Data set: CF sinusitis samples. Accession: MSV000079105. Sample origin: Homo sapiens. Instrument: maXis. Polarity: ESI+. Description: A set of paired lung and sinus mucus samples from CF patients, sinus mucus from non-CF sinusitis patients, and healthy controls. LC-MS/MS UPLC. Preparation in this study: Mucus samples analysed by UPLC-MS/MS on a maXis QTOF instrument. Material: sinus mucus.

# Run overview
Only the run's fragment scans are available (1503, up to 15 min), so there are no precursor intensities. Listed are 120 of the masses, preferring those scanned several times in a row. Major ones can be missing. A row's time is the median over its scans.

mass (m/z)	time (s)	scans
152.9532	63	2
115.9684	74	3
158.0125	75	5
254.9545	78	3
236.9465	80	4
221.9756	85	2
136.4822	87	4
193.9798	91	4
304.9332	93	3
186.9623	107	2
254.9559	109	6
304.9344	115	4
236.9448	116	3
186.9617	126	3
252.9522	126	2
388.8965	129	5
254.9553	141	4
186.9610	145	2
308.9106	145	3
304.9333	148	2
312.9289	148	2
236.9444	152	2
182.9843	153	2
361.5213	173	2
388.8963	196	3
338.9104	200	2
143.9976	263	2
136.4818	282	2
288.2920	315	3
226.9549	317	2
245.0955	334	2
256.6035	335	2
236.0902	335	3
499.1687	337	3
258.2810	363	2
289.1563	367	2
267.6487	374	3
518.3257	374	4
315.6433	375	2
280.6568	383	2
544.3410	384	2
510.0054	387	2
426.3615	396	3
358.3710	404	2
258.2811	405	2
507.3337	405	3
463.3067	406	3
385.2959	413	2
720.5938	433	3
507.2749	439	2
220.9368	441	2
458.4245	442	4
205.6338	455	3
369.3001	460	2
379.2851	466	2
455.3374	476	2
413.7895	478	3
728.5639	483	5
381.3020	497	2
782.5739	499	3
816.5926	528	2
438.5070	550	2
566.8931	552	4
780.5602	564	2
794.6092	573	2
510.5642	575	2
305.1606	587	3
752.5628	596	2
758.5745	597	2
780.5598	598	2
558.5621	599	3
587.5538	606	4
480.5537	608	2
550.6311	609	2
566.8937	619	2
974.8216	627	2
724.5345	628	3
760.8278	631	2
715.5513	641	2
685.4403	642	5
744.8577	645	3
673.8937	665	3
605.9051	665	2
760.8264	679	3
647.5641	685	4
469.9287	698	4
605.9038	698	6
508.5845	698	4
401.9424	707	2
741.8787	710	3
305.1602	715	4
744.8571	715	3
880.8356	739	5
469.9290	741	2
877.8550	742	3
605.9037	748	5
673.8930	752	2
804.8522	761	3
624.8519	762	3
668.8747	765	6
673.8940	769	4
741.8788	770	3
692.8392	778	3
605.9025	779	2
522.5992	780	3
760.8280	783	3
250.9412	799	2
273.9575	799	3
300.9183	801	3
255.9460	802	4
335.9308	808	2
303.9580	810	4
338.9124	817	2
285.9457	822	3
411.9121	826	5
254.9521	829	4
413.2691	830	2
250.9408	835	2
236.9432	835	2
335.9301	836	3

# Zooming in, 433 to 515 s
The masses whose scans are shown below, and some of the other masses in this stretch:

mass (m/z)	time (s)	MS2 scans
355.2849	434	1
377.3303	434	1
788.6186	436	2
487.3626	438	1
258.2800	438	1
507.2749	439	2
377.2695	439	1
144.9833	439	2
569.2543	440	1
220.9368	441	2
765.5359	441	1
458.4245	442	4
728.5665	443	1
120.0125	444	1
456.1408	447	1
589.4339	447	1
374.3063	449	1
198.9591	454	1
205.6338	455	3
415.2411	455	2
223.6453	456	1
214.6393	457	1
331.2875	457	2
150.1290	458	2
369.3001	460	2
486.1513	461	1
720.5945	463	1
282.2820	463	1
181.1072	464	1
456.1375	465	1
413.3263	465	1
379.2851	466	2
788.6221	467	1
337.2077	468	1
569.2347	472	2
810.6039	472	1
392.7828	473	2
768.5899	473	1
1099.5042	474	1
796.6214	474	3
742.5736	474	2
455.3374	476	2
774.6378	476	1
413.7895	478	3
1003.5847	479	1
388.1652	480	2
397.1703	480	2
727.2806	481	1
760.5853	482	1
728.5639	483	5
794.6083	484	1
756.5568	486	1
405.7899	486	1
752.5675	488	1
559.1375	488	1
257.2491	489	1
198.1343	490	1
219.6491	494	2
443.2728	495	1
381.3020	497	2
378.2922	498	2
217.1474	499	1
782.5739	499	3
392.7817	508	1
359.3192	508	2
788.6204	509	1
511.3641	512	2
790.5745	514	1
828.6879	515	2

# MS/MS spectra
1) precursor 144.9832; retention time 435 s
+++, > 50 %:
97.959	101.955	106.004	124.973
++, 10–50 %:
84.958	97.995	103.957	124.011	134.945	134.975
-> Reads as inorganic or metal-containing ion. Estimated probability 0.65.

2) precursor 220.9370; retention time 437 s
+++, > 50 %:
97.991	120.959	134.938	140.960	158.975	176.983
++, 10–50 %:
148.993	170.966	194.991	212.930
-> Reads as inorganic or metal-containing ion. Estimated probability 0.65.

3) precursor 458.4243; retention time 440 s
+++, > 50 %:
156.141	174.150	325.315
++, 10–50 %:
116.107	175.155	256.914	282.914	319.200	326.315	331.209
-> Tentative composition C27H56NO4+. A better scan would help confirm this. Some main peaks are unassigned, so the spectrum may be mixed.

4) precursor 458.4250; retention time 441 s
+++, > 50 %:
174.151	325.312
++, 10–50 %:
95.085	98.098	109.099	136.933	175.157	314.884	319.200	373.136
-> Tentative composition C27H56NO4+. A better scan would help confirm this. Some main peaks are unassigned, so the spectrum may be mixed.

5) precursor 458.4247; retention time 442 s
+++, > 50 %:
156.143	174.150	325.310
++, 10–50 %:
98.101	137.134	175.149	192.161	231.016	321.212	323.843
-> Tentative composition C27H56NO4+. Some main peaks are unassigned, so the spectrum may be mixed.

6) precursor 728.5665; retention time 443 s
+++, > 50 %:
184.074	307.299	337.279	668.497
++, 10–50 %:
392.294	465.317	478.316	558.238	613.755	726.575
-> Tentative composition C41H79NO7P+. Some main peaks are unassigned, so the spectrum may be mixed.

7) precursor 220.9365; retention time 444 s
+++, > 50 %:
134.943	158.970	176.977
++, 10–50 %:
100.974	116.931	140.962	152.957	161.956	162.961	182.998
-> Reads as inorganic or metal-containing ion. Estimated probability 0.65.

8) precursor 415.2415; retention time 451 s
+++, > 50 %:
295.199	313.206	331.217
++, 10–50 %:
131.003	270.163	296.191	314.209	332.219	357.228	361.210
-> Precursor loses 3 H2O to 361.210.

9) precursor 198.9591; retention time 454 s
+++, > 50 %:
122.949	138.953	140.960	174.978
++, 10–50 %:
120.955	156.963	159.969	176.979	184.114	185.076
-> Reads as inorganic or metal-containing ion. Estimated probability 0.80.

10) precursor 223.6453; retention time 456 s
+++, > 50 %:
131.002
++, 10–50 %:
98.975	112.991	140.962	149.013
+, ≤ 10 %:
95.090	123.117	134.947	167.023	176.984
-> Unassigned.

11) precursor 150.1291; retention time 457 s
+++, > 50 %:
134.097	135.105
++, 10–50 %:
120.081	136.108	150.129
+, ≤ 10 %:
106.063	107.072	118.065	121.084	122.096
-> Tentative formulas, best first: C10H16N+, score 0.55. Top candidate: [M+H]+ of C10H15N. Assuming C10H16N+: fragments: 134.097 C9H12N+, 120.081 C8H10N+.

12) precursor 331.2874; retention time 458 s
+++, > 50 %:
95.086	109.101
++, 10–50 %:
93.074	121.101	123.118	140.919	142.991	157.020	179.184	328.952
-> The ion is C19H39O4+. Some main peaks are unassigned, so the spectrum may be mixed.

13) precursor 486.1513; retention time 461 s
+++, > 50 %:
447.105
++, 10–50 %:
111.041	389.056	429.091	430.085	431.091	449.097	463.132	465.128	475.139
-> Precursor loses C4H8 to 430.085.

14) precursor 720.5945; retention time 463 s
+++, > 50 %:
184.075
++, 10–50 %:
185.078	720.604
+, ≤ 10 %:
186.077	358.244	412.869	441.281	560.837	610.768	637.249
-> Lipid: PC O-32:0 (C40H82NO7P, [M+H]+).
Peaks:
- 186.077: C8H12NO4+
- 184.075: C5H15NO4P+

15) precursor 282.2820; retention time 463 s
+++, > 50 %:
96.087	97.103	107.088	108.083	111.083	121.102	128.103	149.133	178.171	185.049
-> Tentative composition C18H36NO+. Some main peaks are unassigned, so the spectrum may be mixed.

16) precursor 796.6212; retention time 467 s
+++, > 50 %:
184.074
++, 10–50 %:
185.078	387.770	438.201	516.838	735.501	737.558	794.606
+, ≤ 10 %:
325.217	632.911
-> Tentative composition C44H88NNaO7P+. Another ion of the same compound would help confirm this. Estimated probability 0.65.

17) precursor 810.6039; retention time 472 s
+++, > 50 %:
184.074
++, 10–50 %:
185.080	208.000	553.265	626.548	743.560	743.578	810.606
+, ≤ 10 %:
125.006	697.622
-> Probably PC 38:4, C46H84NO8P, as [M+H]+. Estimated probability 0.74.
Peaks:
- 810.606: C46H85NO8P+ (precursor)
- 743.560: C42H80O8P+ (C4H5N lost)
- 184.074: C5H15NO4P+

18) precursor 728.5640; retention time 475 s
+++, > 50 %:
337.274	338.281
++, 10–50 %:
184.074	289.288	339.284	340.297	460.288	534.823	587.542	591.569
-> Tentative composition C41H79NO7P+.

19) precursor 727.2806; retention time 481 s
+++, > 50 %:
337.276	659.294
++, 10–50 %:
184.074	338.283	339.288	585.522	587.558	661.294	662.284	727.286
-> Not annotated.

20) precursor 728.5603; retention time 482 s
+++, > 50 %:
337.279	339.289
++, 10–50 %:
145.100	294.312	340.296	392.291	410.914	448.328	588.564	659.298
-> Tentative composition C41H79NO7P+. A better scan would help confirm this.

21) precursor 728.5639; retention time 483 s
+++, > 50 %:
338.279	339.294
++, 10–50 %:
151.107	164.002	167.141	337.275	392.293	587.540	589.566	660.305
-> Tentative composition C41H79NO7P+.

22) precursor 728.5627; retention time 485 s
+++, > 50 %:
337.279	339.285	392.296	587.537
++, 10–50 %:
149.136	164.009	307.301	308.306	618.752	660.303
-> The ion is C41H79NO7P+.

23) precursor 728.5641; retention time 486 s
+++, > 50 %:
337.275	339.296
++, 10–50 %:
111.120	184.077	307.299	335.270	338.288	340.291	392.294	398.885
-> C41H79NO7P+; most likely C41H78NO7P as [M+H]+. No structure assigned.

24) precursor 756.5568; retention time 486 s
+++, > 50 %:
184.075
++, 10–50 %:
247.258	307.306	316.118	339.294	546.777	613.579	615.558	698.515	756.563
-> A weak lead: PC 34:3, C42H78NO8P, [M+H]+. A better scan would help confirm this. Estimated probability 0.68.
Peaks:
- 756.563: C42H79NO8P+ (precursor)
- 698.515: C39H73NO7P+ (C3H6O lost)
- 613.579: C38H77O5+
- 339.294: C24H37N+•
- 184.075: C5H15NO4P+

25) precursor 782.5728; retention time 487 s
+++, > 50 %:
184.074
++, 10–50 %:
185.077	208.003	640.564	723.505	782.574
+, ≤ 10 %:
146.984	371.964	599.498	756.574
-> C44H81NO8P+; most likely C44H80NO8P as [M+H]+. No structure assigned. Estimated probability 0.90. Class: Glycerophospholipids.
Peaks:
- 782.574: C44H81NO8P+ (precursor)
- 184.074: C5H15NO4P+

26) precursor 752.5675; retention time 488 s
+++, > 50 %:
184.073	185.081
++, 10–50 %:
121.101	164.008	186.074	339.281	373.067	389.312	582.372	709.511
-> Precursor ion composition C43H79NO7P+; no structure assigned.
Peaks:
- 709.511: C40H72NO7P+•
- 582.372: C32H55O7P+•
- 389.312: C28H39N+•
- 185.081: C9H13O4+
- 121.101: C9H13+

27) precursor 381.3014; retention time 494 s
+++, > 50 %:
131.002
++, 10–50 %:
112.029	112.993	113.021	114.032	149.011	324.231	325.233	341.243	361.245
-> Tentative composition C21H42NaO4+. Another ion of the same compound would help confirm this. Some main peaks are unassigned, so the spectrum may be mixed.

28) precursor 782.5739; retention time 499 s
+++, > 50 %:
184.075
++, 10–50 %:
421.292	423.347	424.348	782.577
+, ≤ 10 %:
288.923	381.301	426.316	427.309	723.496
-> Lipid PC 36:4 (C44H80NO8P, [M+H]+); chains and positions are not fixed. Estimated probability 0.98.
Peaks:
- 782.577: C44H81NO8P+ (precursor)
- 723.496: C41H72O8P+ (C3H9N lost)
- 423.347: C26H47O4+
- 421.292: C32H37+
- 381.301: C23H41O4+
- 184.075: C5H15NO4P+

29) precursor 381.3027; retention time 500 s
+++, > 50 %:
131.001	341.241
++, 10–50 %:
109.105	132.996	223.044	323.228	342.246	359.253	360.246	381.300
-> Tentative composition C21H42NaO4+. Another ion of the same compound would help confirm this. Some main peaks are unassigned, so the spectrum may be mixed.

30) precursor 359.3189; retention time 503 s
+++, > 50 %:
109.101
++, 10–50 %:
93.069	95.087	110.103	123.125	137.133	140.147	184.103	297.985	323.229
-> The ion is C21H43O4+. Some main peaks are unassigned, so the spectrum may be mixed.

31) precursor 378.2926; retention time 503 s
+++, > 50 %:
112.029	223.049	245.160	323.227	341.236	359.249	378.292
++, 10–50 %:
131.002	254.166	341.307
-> Unassigned.

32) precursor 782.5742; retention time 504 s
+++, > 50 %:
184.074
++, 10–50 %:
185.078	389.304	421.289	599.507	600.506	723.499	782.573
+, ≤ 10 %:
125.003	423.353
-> Probably PC 36:4, C44H80NO8P, as [M+H]+. Estimated probability 0.74.
Peaks:
- 782.573: C44H81NO8P+ (precursor)
- 723.499: C41H72O8P+ (C3H9N lost)
- 599.507: C39H67O4+
- 421.289: C25H42O3P+
- 184.074: C5H15NO4P+

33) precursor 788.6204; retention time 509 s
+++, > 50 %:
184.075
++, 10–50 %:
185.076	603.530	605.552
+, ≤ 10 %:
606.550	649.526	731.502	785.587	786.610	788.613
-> Probably PC 36:1, C44H86NO8P, as [M+H]+. Estimated probability 0.74.
Peaks:
- 606.550: C38H72NO4+
- 605.552: C39H73O4+
- 184.075: C5H15NO4P+

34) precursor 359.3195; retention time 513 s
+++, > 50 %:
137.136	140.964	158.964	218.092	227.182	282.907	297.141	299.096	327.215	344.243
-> Tentative composition C21H43O4+. A better scan would help confirm this. Some main peaks are unassigned, so the spectrum may be mixed.

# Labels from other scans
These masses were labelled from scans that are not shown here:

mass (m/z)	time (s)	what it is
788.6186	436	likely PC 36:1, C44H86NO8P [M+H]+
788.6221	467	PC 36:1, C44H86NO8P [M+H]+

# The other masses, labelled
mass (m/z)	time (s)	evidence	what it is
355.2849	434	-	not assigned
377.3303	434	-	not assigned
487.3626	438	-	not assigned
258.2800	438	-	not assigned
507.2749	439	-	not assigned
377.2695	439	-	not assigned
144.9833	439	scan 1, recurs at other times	probably an inorganic or metal-containing ion (perhaps background, or a peak's tail)
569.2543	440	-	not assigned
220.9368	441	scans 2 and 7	probably an inorganic or metal-containing ion
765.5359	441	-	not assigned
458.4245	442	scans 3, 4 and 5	tentatively C27H56NO4+ (the spectrum may be mixed)
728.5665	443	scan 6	tentatively C41H79NO7P+ (the spectrum may be mixed)
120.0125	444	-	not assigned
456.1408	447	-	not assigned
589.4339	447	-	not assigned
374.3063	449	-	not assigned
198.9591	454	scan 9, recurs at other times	probably an inorganic or metal-containing ion (perhaps background, or a peak's tail)
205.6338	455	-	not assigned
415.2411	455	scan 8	not assigned
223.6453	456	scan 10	not assigned
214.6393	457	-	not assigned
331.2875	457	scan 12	probably C19H39O4+ (the spectrum may be mixed)
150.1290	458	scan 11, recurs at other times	not assigned (perhaps background, or a peak's tail)
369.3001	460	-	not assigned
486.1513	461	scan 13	not assigned
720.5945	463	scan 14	PC O-32:0, C40H82NO7P [M+H]+
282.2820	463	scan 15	tentatively C18H36NO+ (the spectrum may be mixed)
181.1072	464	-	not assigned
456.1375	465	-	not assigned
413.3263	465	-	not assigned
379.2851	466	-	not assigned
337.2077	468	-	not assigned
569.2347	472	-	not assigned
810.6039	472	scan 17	likely PC 38:4, C46H84NO8P [M+H]+
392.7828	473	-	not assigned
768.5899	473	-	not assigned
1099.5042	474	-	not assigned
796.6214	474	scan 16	tentatively C44H88NNaO7P+
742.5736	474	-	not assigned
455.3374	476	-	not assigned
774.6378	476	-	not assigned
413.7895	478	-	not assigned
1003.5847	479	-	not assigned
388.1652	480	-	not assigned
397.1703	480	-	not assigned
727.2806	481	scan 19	not assigned
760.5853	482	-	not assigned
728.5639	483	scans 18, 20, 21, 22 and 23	probably C41H78NO7P [M+H]+
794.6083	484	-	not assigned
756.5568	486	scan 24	tentatively PC 34:3, C42H78NO8P [M+H]+
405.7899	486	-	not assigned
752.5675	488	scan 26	C43H79NO7P+
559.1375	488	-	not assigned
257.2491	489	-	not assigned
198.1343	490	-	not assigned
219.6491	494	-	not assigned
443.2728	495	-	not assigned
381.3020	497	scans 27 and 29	tentatively C21H42NaO4+ (the spectrum may be mixed)
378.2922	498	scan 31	not assigned
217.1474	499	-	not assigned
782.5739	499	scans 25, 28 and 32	PC 36:4, C44H80NO8P [M+H]+
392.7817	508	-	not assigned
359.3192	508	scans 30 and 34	probably C21H43O4+ (the spectrum may be mixed)
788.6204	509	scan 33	likely PC 36:1, C44H86NO8P [M+H]+
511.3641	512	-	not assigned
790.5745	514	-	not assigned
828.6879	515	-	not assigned